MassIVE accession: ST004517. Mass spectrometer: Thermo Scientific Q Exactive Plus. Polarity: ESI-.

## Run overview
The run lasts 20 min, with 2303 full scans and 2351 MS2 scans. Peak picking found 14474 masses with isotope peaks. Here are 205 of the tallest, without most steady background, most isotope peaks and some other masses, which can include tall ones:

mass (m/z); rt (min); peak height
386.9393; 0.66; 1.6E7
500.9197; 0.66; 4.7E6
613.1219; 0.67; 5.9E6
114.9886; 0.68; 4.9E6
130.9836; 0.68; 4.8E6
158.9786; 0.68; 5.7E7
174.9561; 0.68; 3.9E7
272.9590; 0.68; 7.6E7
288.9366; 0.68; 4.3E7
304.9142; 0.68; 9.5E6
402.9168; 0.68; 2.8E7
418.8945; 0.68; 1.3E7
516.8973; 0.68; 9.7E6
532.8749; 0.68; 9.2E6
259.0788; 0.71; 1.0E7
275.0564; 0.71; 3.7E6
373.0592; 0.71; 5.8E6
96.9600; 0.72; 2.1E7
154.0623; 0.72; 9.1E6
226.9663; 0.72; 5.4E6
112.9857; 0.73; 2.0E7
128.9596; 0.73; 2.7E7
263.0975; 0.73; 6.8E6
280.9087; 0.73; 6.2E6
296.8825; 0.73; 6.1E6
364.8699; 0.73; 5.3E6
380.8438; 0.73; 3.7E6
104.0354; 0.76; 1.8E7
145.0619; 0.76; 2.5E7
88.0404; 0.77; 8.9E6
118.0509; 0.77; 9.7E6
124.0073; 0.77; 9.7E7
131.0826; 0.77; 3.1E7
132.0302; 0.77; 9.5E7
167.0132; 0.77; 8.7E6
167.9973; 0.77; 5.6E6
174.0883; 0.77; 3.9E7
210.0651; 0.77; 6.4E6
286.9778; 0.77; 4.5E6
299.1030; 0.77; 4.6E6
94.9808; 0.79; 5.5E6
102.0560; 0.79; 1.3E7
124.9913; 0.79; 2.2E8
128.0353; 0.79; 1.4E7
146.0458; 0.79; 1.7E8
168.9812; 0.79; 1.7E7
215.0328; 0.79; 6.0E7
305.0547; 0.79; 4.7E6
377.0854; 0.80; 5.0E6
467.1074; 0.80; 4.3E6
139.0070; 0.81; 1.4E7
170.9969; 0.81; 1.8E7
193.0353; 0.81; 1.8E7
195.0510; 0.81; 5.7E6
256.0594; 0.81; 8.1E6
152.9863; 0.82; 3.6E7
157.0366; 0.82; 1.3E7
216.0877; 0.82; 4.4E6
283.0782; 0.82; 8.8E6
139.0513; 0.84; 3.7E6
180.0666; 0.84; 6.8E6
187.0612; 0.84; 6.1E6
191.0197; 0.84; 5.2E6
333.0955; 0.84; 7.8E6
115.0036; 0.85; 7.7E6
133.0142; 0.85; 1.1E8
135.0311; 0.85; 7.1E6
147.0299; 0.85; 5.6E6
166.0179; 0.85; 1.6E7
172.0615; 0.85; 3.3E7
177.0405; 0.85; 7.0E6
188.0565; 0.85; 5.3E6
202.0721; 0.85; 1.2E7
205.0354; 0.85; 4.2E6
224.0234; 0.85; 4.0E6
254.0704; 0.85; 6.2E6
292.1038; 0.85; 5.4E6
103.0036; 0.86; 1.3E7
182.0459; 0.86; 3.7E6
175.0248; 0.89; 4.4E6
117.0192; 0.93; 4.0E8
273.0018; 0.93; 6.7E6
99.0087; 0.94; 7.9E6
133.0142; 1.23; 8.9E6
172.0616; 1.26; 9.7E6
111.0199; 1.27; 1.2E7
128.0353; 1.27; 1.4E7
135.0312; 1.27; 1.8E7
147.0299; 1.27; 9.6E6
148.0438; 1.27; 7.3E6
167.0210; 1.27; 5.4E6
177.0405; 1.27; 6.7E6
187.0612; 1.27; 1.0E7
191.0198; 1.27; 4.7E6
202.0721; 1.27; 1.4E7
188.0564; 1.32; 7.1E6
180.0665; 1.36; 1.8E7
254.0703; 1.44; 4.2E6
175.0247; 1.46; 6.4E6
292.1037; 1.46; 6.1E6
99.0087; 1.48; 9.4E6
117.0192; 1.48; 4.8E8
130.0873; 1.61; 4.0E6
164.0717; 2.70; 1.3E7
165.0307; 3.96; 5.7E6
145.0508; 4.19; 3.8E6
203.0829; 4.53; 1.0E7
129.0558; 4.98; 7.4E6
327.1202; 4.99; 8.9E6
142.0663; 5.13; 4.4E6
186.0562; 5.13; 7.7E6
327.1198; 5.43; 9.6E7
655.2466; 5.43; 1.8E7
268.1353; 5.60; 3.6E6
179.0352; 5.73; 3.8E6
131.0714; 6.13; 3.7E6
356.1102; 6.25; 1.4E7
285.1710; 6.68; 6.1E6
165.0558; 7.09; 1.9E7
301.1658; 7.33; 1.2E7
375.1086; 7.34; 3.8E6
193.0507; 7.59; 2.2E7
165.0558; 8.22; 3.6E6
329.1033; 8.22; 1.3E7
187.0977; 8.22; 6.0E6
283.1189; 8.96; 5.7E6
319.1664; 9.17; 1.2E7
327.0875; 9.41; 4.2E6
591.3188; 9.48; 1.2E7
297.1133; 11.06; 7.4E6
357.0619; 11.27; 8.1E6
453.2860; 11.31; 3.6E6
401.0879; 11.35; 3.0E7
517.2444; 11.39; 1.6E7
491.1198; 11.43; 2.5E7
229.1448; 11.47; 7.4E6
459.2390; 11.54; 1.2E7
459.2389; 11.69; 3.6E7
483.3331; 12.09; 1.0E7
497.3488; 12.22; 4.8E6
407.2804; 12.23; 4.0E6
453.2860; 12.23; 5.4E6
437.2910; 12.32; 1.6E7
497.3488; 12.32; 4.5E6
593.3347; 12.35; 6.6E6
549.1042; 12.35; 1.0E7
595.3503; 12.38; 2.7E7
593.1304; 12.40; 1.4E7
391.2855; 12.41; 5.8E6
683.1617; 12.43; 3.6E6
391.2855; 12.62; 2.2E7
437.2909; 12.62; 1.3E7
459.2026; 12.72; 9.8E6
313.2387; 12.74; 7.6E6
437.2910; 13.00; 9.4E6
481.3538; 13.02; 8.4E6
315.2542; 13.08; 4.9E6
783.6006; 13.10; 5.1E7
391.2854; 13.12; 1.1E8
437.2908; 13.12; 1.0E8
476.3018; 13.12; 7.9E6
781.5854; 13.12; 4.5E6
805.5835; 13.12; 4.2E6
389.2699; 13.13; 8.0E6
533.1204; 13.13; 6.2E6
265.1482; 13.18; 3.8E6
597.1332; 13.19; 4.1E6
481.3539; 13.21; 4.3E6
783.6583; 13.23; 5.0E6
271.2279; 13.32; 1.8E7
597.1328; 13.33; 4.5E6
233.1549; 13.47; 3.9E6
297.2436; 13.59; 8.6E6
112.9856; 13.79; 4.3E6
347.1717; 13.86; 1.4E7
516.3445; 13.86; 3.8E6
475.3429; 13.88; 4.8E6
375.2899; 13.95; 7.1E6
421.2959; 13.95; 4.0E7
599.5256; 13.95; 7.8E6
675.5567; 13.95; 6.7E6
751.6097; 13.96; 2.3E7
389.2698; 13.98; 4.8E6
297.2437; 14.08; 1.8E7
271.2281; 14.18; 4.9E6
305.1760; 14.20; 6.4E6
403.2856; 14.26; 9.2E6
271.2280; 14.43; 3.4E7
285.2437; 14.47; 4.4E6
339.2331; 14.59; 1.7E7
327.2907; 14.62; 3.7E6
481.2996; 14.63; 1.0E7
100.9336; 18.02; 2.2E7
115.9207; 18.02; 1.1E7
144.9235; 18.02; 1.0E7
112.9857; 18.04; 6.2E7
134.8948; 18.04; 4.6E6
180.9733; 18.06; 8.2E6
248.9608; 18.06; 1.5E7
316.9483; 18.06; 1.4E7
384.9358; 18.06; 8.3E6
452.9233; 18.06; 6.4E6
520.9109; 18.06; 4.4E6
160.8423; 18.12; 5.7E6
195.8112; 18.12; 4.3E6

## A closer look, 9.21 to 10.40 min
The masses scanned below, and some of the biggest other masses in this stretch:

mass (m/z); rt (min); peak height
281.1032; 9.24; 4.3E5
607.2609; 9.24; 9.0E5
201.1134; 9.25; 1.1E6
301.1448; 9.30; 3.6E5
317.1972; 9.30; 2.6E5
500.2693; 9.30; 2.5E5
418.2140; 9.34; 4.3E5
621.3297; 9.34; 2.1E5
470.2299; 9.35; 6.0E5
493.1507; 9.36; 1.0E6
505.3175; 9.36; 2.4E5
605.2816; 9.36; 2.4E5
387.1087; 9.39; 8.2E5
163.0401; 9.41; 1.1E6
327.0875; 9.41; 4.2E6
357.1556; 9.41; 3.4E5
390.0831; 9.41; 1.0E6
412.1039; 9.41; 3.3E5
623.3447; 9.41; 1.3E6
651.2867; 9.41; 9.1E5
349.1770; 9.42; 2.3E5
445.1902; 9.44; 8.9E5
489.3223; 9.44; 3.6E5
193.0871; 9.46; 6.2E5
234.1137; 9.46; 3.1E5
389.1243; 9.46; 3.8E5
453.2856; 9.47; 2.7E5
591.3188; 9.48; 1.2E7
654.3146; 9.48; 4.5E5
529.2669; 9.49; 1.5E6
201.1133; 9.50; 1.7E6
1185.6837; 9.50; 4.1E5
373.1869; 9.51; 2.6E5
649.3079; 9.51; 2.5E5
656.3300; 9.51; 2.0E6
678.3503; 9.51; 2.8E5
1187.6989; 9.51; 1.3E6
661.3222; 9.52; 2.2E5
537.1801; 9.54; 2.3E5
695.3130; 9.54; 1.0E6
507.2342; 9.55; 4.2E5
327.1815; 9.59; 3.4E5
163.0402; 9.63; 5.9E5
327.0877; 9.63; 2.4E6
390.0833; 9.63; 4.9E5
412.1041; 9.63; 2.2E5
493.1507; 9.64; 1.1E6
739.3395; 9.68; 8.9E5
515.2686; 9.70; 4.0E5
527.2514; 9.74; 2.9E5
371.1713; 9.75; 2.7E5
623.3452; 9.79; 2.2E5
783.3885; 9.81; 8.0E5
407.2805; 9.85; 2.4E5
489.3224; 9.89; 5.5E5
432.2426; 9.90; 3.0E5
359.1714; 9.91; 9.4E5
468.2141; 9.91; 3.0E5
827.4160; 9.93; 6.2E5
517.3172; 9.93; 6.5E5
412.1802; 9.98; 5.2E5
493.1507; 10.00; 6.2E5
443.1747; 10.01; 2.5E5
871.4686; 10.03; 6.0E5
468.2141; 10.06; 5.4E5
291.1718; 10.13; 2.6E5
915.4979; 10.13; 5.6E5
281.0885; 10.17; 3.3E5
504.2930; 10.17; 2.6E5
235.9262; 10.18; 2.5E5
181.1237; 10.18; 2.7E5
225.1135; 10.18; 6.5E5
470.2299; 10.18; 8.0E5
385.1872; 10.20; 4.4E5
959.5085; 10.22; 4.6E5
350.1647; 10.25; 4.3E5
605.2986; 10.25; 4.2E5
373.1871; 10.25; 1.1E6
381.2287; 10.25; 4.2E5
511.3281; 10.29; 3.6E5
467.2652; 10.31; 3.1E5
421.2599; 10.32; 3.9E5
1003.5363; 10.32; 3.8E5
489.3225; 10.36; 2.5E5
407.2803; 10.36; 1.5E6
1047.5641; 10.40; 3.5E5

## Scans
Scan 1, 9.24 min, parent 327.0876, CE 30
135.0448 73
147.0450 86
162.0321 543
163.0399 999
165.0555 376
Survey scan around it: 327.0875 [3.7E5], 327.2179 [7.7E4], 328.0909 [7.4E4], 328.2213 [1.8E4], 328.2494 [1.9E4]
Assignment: Ion formula C18H15O6-; adduct and structure open. Confidence 1.00. Likely class: Benzodioxanes.
Peaks: 135.0448: C8H7O2-; 147.0450: C9H7O2-; 162.0321: C9H6O3-•; 163.0399: C9H7O3-; 165.0555: C9H9O3-

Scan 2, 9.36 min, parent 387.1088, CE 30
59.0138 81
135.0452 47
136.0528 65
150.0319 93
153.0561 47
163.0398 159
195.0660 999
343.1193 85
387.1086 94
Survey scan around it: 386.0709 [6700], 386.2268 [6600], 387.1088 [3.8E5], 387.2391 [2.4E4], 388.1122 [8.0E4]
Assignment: Ion formula C20H19O8-; adduct and structure open. Confidence 1.00.
Peaks: 59.0138: C2H3O2-; 135.0452: C8H7O2-; 153.0561: C8H9O3-; 163.0398: C9H7O3-; 195.0660: C10H11O4-; 343.1193: C19H19O6-; 387.1086: C20H19O8- (precursor)

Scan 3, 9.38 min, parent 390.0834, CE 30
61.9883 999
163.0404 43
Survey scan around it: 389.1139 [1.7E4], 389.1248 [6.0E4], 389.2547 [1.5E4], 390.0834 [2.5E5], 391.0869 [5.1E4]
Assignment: Comes out with scan 2, and the two masses fit one molecule, C18H16O6, as [M+CH3COO]- there and [M+NO3]- here. So this ion is probably C18H16NO9-.
Peaks: 163.0404: C9H7O3-

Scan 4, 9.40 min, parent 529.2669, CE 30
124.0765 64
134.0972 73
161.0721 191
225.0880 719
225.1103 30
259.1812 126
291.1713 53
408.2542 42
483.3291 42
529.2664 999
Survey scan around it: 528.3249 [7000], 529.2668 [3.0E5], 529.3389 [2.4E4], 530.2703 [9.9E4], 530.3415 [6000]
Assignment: Ion formula probably C26H42NO8S-. What was isolated is the M+1 isotope of that ion.

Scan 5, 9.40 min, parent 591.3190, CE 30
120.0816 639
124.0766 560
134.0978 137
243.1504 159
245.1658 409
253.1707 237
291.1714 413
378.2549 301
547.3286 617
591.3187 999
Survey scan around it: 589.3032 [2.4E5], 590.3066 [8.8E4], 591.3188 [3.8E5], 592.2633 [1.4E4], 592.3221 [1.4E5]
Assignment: Ion C33H43N4O6-, likely [M-H]- of C33H44N4O6; structure open. Confidence 0.99. Likely class: Tetrapyrroles and derivatives.
Peaks: 120.0816: C8H10N-; 124.0766: C7H10NO-; 134.0978: C9H12N-; 243.1504: C15H19N2O-; 245.1658: C15H21N2O-; 253.1707: C17H21N2-; 291.1714: C16H23N2O3-; 378.2549: C24H32N3O-; 547.3286: C32H43N4O4-; 591.3187: C33H43N4O6- (precursor)
Candidates for C33H44N4O6 [M-H]-, with the chance of each: Urobilinogen, CCC1=C(C)C(Cc2[nH]c(Cc3[nH]c(CC4NC(=O)C(C)=C4CC)c(C)c3CCC(=O)O)c(CCC(=O)O)c2C)NC1=O, p=42%; not listed, p=58%

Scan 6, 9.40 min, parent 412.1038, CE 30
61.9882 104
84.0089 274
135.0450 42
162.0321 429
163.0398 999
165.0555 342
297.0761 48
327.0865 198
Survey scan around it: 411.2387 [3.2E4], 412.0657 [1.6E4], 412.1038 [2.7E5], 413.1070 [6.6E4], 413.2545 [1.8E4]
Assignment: Ion formula probably C21H18NO8-. Confidence 0.70.
Peaks: 84.0089: C3H2NO2-; 135.0450: C8H7O2-; 162.0321: C9H6O3-•; 163.0398: C9H7O3-; 165.0555: C9H9O3-; 297.0761: C17H13O5-; 327.0865: C18H15O6-

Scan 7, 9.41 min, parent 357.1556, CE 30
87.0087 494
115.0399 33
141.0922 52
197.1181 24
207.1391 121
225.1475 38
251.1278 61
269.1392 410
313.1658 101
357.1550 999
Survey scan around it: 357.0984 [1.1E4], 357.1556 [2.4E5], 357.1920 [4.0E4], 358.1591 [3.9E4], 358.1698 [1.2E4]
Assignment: Ion formula C17H25O8-; adduct and structure open. Confidence 0.98.
Peaks: 87.0087: C3H3O3-; 115.0399: C5H7O3-; 141.0922: C8H13O2-; 197.1181: C11H17O3-; 207.1391: C13H19O2-; 251.1278: C14H19O4-; 269.1392: C14H21O5-; 313.1658: C16H25O6-; 357.1550: C17H25O8- (precursor)

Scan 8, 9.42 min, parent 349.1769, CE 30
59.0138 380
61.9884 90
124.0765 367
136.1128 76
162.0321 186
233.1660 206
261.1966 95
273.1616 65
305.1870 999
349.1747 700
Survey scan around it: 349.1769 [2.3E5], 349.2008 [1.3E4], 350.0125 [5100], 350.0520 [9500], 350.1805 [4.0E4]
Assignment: Ion C18H25N2O5-, likely [M-H]- of C18H26N2O5; structure open. Confidence 0.91. Likely class: Carboxylic acids and derivatives.
Peaks: 59.0138: C2H3O2-; 124.0765: C7H10NO-; 136.1128: C9H14N-; 162.0321: C9H6O3-•; 233.1660: C14H21N2O-; 261.1966: C16H25N2O-; 305.1870: C17H25N2O3-; 349.1747: C18H25N2O5- (precursor)
Candidates for C18H26N2O5 [M-H]-, with the chance of each: disofenin, CC(C)c1cccc(C(C)C)c1NC(=O)CN(CC(=O)O)CC(=O)O, p=41%; not listed, p=59%

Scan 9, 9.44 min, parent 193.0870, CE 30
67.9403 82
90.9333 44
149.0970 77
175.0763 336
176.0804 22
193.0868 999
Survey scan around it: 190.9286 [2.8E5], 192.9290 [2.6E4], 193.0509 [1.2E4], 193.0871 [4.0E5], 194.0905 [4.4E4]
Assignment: Ion C11H13O3-, likely [M-H]- of C11H14O3; structure open. Confidence 0.99.
Peaks: 149.0970: C10H13O-; 175.0763: C11H11O2-; 193.0868: C11H13O3- (precursor)
Candidates for C11H14O3 [M-H]-, with the chance of each: 5-(3-hydroxyphenyl)pentanoic Acid, O=C(O)CCCCc1cccc(O)c1, p=13%; 5-(4-hydroxyphenyl) valeric acid, O=C(O)CCCCc1ccc(O)cc1, p=13%; 5-(2-hydroxyphenyl)pentanoic acid, O=C(O)CCCCc1ccccc1O, p=4%; not listed, p=70%

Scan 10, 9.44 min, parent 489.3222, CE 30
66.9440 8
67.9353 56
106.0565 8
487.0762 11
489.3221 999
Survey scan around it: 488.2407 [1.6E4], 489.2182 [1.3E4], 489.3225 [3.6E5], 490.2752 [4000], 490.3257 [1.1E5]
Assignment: Ion formula probably C29H45O6-.

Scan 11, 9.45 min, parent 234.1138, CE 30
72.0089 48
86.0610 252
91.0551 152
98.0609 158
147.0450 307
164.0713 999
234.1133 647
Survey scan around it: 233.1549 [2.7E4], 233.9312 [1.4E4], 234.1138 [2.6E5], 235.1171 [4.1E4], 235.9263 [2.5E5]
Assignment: Ion formula C13H16NO3-; adduct and structure open. Confidence 1.00. Likely class: Carboxylic acids and derivatives.
Peaks: 72.0089: C2H2NO2-; 86.0610: C4H8NO-; 91.0551: C7H7-; 98.0609: C5H8NO-; 147.0450: C9H7O2-; 164.0713: C9H10NO2-; 234.1133: C13H16NO3- (precursor)

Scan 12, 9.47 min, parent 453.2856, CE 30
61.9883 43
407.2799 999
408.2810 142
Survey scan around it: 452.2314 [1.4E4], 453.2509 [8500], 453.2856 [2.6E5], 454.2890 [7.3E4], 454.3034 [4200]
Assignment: Ion formula C25H41O7-; adduct and structure open. Confidence 0.92. Likely class: Steroids and steroid derivatives. This scan alone may not settle the call.
Peaks: 407.2799: C24H39O5-

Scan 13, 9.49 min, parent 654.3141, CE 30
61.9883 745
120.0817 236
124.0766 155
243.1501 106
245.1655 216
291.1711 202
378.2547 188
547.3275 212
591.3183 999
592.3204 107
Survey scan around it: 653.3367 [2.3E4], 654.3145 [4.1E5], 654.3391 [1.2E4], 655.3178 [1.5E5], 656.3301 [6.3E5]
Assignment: Appears at about the same time as scan 5, and the two masses fit one molecule, C33H44N4O6, as [M-H]- there and [M+NO3]- here. From this scan alone: Formula: undetermined. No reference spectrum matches.

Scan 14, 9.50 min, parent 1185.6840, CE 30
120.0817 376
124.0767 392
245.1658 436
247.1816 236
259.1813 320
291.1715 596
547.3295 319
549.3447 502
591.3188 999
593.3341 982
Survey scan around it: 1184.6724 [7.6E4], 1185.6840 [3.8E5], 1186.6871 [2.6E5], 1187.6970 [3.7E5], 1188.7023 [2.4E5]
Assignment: Formula: undetermined. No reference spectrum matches.

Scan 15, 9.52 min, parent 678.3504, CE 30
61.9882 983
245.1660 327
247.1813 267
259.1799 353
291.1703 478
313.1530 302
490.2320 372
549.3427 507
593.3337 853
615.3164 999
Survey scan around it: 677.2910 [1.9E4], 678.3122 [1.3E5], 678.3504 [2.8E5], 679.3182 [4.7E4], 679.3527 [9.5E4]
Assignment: Formula: undetermined. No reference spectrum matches.

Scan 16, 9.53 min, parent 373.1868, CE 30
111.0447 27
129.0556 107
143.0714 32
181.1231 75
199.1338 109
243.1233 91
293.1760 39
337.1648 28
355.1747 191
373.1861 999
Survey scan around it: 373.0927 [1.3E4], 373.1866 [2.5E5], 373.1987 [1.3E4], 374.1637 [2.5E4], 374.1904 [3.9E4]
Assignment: Ion formula C18H29O8-; adduct and structure open. Confidence 1.00.
Peaks: 111.0447: C6H7O2-; 129.0556: C6H9O3-; 143.0714: C7H11O3-; 181.1231: C11H17O2-; 199.1338: C11H19O3-; 243.1233: C12H19O5-; 293.1760: C17H25O4-; 337.1648: C18H25O6-; 373.1861: C18H29O8- (precursor)

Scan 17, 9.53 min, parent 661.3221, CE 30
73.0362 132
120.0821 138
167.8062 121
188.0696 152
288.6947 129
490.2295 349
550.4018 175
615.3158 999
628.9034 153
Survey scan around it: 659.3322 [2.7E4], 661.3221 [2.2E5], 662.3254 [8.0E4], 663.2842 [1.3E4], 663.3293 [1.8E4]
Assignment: Losses from the precursor: CH2O2 to 615.3158. Formula: undetermined. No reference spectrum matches.

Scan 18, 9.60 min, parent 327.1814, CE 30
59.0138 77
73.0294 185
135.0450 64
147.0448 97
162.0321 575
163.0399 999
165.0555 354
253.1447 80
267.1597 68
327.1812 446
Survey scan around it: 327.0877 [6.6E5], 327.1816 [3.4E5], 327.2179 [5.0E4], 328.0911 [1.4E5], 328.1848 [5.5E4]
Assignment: Ion formula C17H27O6-; adduct and structure open. Confidence 0.98.
Peaks: 59.0138: C2H3O2-; 73.0294: C3H5O2-; 135.0450: C8H7O2-; 147.0448: C9H7O2-; 162.0321: C9H6O3-•; 163.0399: C9H7O3-; 165.0555: C9H9O3-; 253.1447: C14H21O4-; 267.1597: C15H23O4-; 327.1812: C17H27O6- (precursor)

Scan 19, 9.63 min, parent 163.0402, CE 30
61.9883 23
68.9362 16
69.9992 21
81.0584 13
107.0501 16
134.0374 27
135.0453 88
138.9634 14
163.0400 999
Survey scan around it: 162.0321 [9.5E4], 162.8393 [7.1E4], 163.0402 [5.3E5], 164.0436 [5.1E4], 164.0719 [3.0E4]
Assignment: Ion formula C9H7O3-; adduct and structure open. Confidence 0.99.
Peaks: 107.0501: C7H7O-; 134.0374: C8H6O2-•; 135.0453: C8H7O2-; 163.0400: C9H7O3- (precursor)

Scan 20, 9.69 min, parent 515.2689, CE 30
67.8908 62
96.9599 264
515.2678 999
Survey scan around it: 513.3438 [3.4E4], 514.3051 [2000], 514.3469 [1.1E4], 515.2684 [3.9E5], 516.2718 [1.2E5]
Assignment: Ion formula probably C26H43O8S-. Confidence 0.51.
Peaks: 96.9599: HO4S-; 515.2678: C26H43O8S- (precursor)
Candidates for C26H44O8S [M-H]-, with the chance of each: CC(C=CC(C)C1CC(O)C2C3CC(O)C4(O)CC(O)CCC4(C)C3CCC12C)COS(=O)(=O)O, p=20%; not listed, p=80%

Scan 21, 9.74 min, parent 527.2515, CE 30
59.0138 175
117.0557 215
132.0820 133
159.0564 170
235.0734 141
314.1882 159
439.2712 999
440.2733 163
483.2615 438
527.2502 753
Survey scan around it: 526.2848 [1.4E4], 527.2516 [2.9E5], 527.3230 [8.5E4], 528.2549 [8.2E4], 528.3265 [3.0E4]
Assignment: Ion C26H40NO8S-, likely [M-H]- of C26H41NO8S; structure open. Confidence 0.83. Likely class: Steroids and steroid derivatives. What was isolated is the M+1 isotope of that ion.

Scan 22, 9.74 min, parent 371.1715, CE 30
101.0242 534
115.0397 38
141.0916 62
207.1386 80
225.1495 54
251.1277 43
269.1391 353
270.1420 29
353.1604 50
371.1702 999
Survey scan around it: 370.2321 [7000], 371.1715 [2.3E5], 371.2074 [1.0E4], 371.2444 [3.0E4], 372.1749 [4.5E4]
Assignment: Ion formula C18H27O8-; adduct and structure open. Confidence 0.99.
Peaks: 101.0242: C4H5O3-; 115.0397: C5H7O3-; 141.0916: C8H13O2-; 207.1386: C13H19O2-; 225.1495: C13H21O3-; 251.1277: C14H19O4-; 269.1391: C14H21O5-; 353.1604: C18H25O7-; 371.1702: C18H27O8- (precursor)

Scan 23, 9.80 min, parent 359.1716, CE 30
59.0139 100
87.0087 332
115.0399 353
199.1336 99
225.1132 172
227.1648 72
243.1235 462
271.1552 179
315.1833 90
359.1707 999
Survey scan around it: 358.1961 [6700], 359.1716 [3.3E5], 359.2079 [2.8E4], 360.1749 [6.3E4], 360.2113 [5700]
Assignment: Ion C17H27O8-, likely [M-H]- of C17H28O8; structure open. Confidence 0.87.
Peaks: 59.0139: C2H3O2-; 87.0087: C3H3O3-; 115.0399: C5H7O3-; 199.1336: C11H19O3-; 225.1132: C12H17O4-; 227.1648: C13H23O3-; 243.1235: C12H19O5-; 271.1552: C14H23O5-; 359.1707: C17H27O8- (precursor)

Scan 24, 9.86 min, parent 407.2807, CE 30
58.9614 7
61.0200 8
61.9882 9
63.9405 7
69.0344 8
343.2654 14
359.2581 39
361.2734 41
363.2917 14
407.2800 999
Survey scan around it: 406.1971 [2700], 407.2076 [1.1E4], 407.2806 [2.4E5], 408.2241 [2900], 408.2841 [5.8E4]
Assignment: Ion formula C24H39O5-; adduct and structure open. Confidence 1.00. Likely class: Steroids and steroid derivatives.
Peaks: 69.0344: C4H5O-; 359.2581: C23H35O3-; 361.2734: C23H37O3-; 407.2800: C24H39O5- (precursor)

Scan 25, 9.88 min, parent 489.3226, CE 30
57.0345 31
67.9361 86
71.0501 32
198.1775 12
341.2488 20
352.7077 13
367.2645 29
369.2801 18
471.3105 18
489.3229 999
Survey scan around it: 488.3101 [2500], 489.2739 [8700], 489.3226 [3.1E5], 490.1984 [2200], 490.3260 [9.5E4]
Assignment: Ion formula probably C29H45O6-. Confidence 0.74.
Peaks: 57.0345: C3H5O-; 71.0501: C4H7O-; 341.2488: C23H33O2-; 367.2645: C25H35O2-; 369.2801: C25H37O2-; 471.3105: C29H43O5-; 489.3229: C29H45O6- (precursor)

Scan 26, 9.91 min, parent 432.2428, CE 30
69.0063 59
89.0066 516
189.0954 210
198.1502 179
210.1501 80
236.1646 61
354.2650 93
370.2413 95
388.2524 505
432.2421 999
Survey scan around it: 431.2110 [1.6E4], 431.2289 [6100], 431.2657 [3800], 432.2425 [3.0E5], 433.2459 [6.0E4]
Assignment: Ion formula probably C21H38NO6S-. Confidence 0.51.
Peaks: 89.0066: C3H5OS-; 189.0954: C9H17O2S-; 198.1502: C11H20NO2-; 210.1501: C12H20NO2-; 236.1646: C14H22NO2-; 354.2650: C20H36NO4-; 370.2413: C20H36NO3S-; 388.2524: C20H38NO4S-; 432.2421: C21H38NO6S- (precursor)

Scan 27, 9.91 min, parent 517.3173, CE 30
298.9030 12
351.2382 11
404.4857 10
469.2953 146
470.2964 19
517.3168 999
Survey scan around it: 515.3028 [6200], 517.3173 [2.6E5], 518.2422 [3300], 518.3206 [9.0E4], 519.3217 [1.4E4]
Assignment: Ion formula probably C30H45O7-. Confidence 0.85.
Peaks: 351.2382: C17H35O7-; 469.2953: C29H41O5-; 517.3168: C30H45O7- (precursor)

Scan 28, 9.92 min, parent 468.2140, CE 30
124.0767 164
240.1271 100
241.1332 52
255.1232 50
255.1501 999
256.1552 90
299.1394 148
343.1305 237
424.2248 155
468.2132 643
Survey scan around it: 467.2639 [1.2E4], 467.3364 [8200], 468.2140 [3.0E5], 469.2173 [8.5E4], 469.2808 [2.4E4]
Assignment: Ion C25H30N3O6-, likely [M-H]- of C25H31N3O6; structure open. Confidence 0.94.
Peaks: 124.0767: C7H10NO-; 240.1271: C15H16N2O-•; 255.1232: C13H19O5-; 255.1501: C16H19N2O-; 299.1394: C17H19N2O3-; 343.1305: C18H19N2O5-; 424.2248: C24H30N3O4-; 468.2132: C25H30N3O6- (precursor)

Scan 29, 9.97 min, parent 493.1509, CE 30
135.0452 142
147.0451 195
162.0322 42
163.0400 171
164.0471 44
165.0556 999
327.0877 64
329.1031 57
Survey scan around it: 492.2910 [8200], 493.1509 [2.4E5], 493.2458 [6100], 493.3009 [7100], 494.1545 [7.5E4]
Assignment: Ion C27H25O9-, likely [M-H]- of C27H26O9; structure open. Confidence 0.99. Likely class: Benzodioxanes.
Peaks: 135.0452: C8H7O2-; 147.0451: C9H7O2-; 163.0400: C9H7O3-; 165.0556: C9H9O3-; 327.0877: C18H15O6-; 329.1031: C18H17O6-
Candidates for C27H26O9 [M-H]-, with the chance of each: OCC=Cc1ccc2c(c1)OC(c1ccc3c(c1)OC(CO)C(c1ccc(O)c(O)c1)O3)C(CO)O2, p=10%; OCC=Cc1ccc2c(c1)OC(CO)C(c1ccc3c(c1)OC(CO)C(c1ccc(O)c(O)c1)O3)O2, p=8%; OCC=Cc1ccc2c(c1)OC(CO)C(c1ccc3c(c1)OC(c1ccc(O)c(O)c1)C(CO)O3)O2, p=6%; OCC=Cc1ccc2c(c1)OC(c1ccc3c(c1)OC(c1ccc(O)c(O)c1)C(CO)O3)C(CO)O2, p=6%; not listed, p=70%

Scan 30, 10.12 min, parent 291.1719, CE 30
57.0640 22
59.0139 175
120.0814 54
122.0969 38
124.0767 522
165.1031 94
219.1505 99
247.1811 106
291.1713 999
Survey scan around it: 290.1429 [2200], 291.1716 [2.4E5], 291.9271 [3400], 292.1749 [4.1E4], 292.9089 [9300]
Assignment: Ion formula probably C16H23N2O3-. Confidence 0.88.
Peaks: 59.0139: C2H3O2-; 120.0814: C8H10N-; 122.0969: C8H12N-; 124.0767: C7H10NO-; 165.1031: C9H13N2O-; 219.1505: C13H19N2O-; 247.1811: C15H23N2O-; 291.1713: C16H23N2O3- (precursor)
Candidates for C16H24N2O3 [M-H]-, with the chance of each: CCn1c(C)cc(C(=O)NC2CCC(C(=O)O)CC2)c1C, p=11%; not listed, p=89%

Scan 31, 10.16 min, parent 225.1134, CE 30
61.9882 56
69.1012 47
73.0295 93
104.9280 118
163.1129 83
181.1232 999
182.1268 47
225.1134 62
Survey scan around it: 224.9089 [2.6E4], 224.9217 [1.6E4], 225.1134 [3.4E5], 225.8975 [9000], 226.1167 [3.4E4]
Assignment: Ion C12H17O4-, likely [M-H]- of C12H18O4; structure open. Confidence 0.99.
Peaks: 73.0295: C3H5O2-; 163.1129: C11H15O-; 181.1232: C11H17O2-; 225.1134: C12H17O4- (precursor)
Candidates for C12H18O4 [M-H]-, with the chance of each: 2,9-dimethyldec-5-ynedioic acid, CC(CCC#CCCC(C)C(=O)O)C(=O)O, p=15%; not listed, p=85%

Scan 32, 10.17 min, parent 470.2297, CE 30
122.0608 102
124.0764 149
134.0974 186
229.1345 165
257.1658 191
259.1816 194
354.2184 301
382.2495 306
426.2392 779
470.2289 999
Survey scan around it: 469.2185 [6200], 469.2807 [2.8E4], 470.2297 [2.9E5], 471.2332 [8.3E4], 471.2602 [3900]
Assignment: Ion C25H32N3O6-, likely [M-H]- of C25H33N3O6; structure open. Confidence 0.97. Likely class: Tetrapyrroles and derivatives.
Peaks: 122.0608: C7H8NO-; 124.0764: C7H10NO-; 134.0974: C9H12N-; 229.1345: C14H17N2O-; 257.1658: C16H21N2O-; 259.1816: C16H23N2O-; 354.2184: C21H28N3O2-; 382.2495: C23H32N3O2-; 426.2392: C24H32N3O4-; 470.2289: C25H32N3O6- (precursor)

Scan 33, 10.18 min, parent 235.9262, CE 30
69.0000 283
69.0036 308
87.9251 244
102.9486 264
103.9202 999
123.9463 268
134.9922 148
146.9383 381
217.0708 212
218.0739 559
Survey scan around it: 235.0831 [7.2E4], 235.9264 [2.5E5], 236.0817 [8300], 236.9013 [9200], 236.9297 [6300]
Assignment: Reads as inorganic or metal-containing ion. Confidence 0.80.

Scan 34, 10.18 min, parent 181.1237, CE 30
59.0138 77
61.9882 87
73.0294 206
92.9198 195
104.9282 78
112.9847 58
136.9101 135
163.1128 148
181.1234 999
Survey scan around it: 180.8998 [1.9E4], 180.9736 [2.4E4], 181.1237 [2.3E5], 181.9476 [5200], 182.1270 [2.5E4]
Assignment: Elutes with scan 31, which has this ion among its fragments, so it may be a piece formed before the scan. From this scan alone: Ion formula C11H17O2-; adduct and structure open.

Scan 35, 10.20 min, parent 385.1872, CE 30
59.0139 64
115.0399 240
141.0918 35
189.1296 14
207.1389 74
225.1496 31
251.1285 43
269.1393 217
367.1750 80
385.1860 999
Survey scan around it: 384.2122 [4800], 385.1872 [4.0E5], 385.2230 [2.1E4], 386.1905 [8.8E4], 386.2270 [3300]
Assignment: Ion formula C19H29O8-; adduct and structure open. Confidence 0.98.
Peaks: 59.0139: C2H3O2-; 115.0399: C5H7O3-; 141.0918: C8H13O2-; 207.1389: C13H19O2-; 225.1496: C13H21O3-; 251.1285: C14H19O4-; 269.1393: C14H21O5-; 367.1750: C19H27O7-; 385.1860: C19H29O8- (precursor)

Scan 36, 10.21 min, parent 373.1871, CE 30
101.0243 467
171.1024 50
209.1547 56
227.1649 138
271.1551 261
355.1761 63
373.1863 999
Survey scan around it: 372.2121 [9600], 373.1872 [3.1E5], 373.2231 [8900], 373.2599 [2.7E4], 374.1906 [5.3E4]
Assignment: Ion formula C18H29O8-; adduct and structure open. Confidence 1.00.
Peaks: 101.0243: C4H5O3-; 171.1024: C9H15O3-; 209.1547: C13H21O2-; 227.1649: C13H23O3-; 271.1551: C14H23O5-; 355.1761: C18H27O7-; 373.1863: C18H29O8- (precursor)

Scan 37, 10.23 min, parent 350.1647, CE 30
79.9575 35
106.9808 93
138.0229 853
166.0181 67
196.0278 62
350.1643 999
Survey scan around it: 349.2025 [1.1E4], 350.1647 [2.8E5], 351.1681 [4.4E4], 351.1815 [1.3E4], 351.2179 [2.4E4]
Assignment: Ion C15H28NO6S-, likely [M-H]- of C15H29NO6S; structure open. Confidence 0.97. Likely class: Fatty Acyls.
Peaks: 106.9808: C2H3O3S-; 138.0229: C3H8NO3S-; 166.0181: C4H8NO4S-; 196.0278: C5H10NO5S-; 350.1643: C15H28NO6S- (precursor)

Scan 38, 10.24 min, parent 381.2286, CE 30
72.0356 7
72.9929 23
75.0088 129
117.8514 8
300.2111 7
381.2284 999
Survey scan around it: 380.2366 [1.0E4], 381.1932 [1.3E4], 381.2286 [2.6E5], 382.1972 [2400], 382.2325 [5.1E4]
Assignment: Ion formula C21H33O6-; adduct and structure open. Confidence 0.92.
Peaks: 72.9929: C2HO3-; 75.0088: C2H3O3-; 381.2284: C21H33O6- (precursor)

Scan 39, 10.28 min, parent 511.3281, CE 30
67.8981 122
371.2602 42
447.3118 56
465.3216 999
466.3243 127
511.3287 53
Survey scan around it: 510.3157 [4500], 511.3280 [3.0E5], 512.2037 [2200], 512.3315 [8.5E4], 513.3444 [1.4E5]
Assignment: Ion formula C28H47O8-; adduct and structure open. Confidence 1.00. Likely class: Steroids and steroid derivatives.
Peaks: 447.3118: C27H43O5-; 465.3216: C27H45O6-; 511.3287: C28H47O8- (precursor)

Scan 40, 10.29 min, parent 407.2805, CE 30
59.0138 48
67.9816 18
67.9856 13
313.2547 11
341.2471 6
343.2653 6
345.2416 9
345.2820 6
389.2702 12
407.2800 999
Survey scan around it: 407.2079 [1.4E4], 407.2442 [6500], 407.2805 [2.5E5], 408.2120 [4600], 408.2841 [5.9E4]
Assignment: Ion formula C24H39O5-; adduct and structure open.

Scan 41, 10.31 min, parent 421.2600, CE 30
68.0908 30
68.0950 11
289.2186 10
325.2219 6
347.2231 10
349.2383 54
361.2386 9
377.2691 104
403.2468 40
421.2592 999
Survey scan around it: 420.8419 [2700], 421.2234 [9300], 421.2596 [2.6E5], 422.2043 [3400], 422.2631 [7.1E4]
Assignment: Ion C24H37O6-, likely [M-H]- of C24H38O6; structure open. Confidence 0.97.
Peaks: 347.2231: C21H31O4-; 349.2383: C21H33O4-; 361.2386: C22H33O4-; 377.2691: C23H37O4-; 421.2592: C24H37O6- (precursor)
Candidates for C24H38O6 [M-H]-, with the chance of each: CC12CCC(O)CC1CC(O)C1C2CCC2(C)C(C(CCC(=O)O)C(=O)O)CCC12 (in silico), p=6%; CC12CCC(O)CC1C(O)CC1C2CCC2(C)C(C(CCC(=O)O)C(=O)O)CCC12 (in silico), p=4%; not listed, p=90%

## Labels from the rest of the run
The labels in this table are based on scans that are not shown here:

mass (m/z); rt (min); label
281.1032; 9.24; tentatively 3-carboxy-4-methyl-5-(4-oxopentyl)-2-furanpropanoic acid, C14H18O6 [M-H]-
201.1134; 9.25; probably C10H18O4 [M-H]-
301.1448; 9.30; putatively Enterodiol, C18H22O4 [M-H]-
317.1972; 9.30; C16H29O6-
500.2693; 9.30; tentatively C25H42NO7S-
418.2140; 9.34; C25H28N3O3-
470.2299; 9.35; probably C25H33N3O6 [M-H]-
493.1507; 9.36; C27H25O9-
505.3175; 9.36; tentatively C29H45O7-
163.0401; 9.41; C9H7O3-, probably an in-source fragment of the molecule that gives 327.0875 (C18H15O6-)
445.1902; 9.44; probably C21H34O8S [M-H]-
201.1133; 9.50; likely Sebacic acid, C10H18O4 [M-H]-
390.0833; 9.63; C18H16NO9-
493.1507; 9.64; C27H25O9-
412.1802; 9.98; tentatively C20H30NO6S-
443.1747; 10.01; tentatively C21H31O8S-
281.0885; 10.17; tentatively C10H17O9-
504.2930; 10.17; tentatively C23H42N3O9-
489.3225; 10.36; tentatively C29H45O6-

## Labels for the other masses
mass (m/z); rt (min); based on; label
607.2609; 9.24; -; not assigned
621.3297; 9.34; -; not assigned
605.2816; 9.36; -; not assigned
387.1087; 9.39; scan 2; C20H19O8-, which with 327.0875 and 390.0831 fits [M+CH3COO]- of C18H16O6
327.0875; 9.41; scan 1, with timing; probably [M-H]- of the molecule that gives 387.1087 (C18H16O6)
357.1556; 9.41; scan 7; C17H25O8-
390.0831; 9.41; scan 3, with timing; probably [M+NO3]- of the molecule that gives 387.1087 (C18H16O6)
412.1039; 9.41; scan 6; tentatively C21H18NO8-
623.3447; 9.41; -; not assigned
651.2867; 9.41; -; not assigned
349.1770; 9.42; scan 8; probably C18H26N2O5 [M-H]-
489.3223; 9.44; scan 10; tentatively C29H45O6-
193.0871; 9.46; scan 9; probably C11H14O3 [M-H]-
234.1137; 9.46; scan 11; C13H16NO3-
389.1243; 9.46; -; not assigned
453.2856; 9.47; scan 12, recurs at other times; probably C25H41O7- (perhaps background, or a peak's tail)
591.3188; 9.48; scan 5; probably C33H44N4O6 [M-H]-
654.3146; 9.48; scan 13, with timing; probably [M+NO3]- of the molecule that gives 591.3188 (C33H44N4O6)
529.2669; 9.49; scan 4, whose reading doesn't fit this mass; not assigned
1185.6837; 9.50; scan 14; not assigned
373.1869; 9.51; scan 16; C18H29O8-
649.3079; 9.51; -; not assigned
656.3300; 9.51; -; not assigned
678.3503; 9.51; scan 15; not assigned
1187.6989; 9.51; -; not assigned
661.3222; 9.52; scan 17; not assigned
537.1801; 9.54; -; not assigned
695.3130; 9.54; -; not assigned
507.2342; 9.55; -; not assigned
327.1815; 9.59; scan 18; C17H27O6-
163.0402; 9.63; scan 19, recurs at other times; C9H7O3- (perhaps background, or a peak's tail)
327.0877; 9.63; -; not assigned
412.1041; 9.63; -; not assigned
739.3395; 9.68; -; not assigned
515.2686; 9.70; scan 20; tentatively C26H43O8S-
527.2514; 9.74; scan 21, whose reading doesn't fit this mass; not assigned
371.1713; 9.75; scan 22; C18H27O8-
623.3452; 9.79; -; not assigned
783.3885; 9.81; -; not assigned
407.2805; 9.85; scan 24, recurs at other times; C24H39O5- (perhaps background, or a peak's tail)
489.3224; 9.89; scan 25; tentatively C29H45O6-
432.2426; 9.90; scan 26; tentatively C21H38NO6S-
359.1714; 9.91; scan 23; probably C17H28O8 [M-H]-
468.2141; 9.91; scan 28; probably C25H31N3O6 [M-H]-
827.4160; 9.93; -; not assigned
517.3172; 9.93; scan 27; tentatively C30H45O7-
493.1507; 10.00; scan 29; probably C27H26O9 [M-H]-
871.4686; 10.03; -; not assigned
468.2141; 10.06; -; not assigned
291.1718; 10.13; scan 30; tentatively C16H23N2O3-
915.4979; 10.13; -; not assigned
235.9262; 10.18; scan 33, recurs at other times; probably an inorganic or metal-containing ion (perhaps background, or a peak's tail)
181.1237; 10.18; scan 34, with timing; C11H17O2-, probably an in-source fragment of the molecule that gives 225.1135 (C12H18O4)
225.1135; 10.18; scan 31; probably C12H18O4 [M-H]-
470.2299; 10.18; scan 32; probably C25H33N3O6 [M-H]-
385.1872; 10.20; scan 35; C19H29O8-
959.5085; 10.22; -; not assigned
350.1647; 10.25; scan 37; probably C15H29NO6S [M-H]-
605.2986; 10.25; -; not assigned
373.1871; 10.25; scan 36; C18H29O8-
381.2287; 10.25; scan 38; C21H33O6-
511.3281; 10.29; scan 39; C28H47O8-
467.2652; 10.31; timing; probably [M+HCOO]- of the molecule that gives 421.2599 (C24H38O6)
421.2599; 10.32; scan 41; probably C24H38O6 [M-H]-
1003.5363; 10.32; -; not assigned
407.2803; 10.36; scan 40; probably C24H39O5-
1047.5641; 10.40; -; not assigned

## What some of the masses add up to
- At 9.39 min, 3 masses probably come from one molecule, C18H16O6: 387.1087 [M+CH3COO]-, 327.0875 [M-H]- and 390.0831 [M+NO3]-.
- At 9.48 min, 2 masses probably come from one molecule, C33H44N4O6: 591.3188 [M-H]- and 654.3146 [M+NO3]-.
- At 10.18 min, 2 masses probably come from one molecule, C12H18O4: 225.1135 [M-H]- and 181.1237 fragment.
- At 10.32 min, 2 masses probably come from one molecule, C24H38O6: 421.2599 [M-H]- and 467.2652 [M+HCOO]-.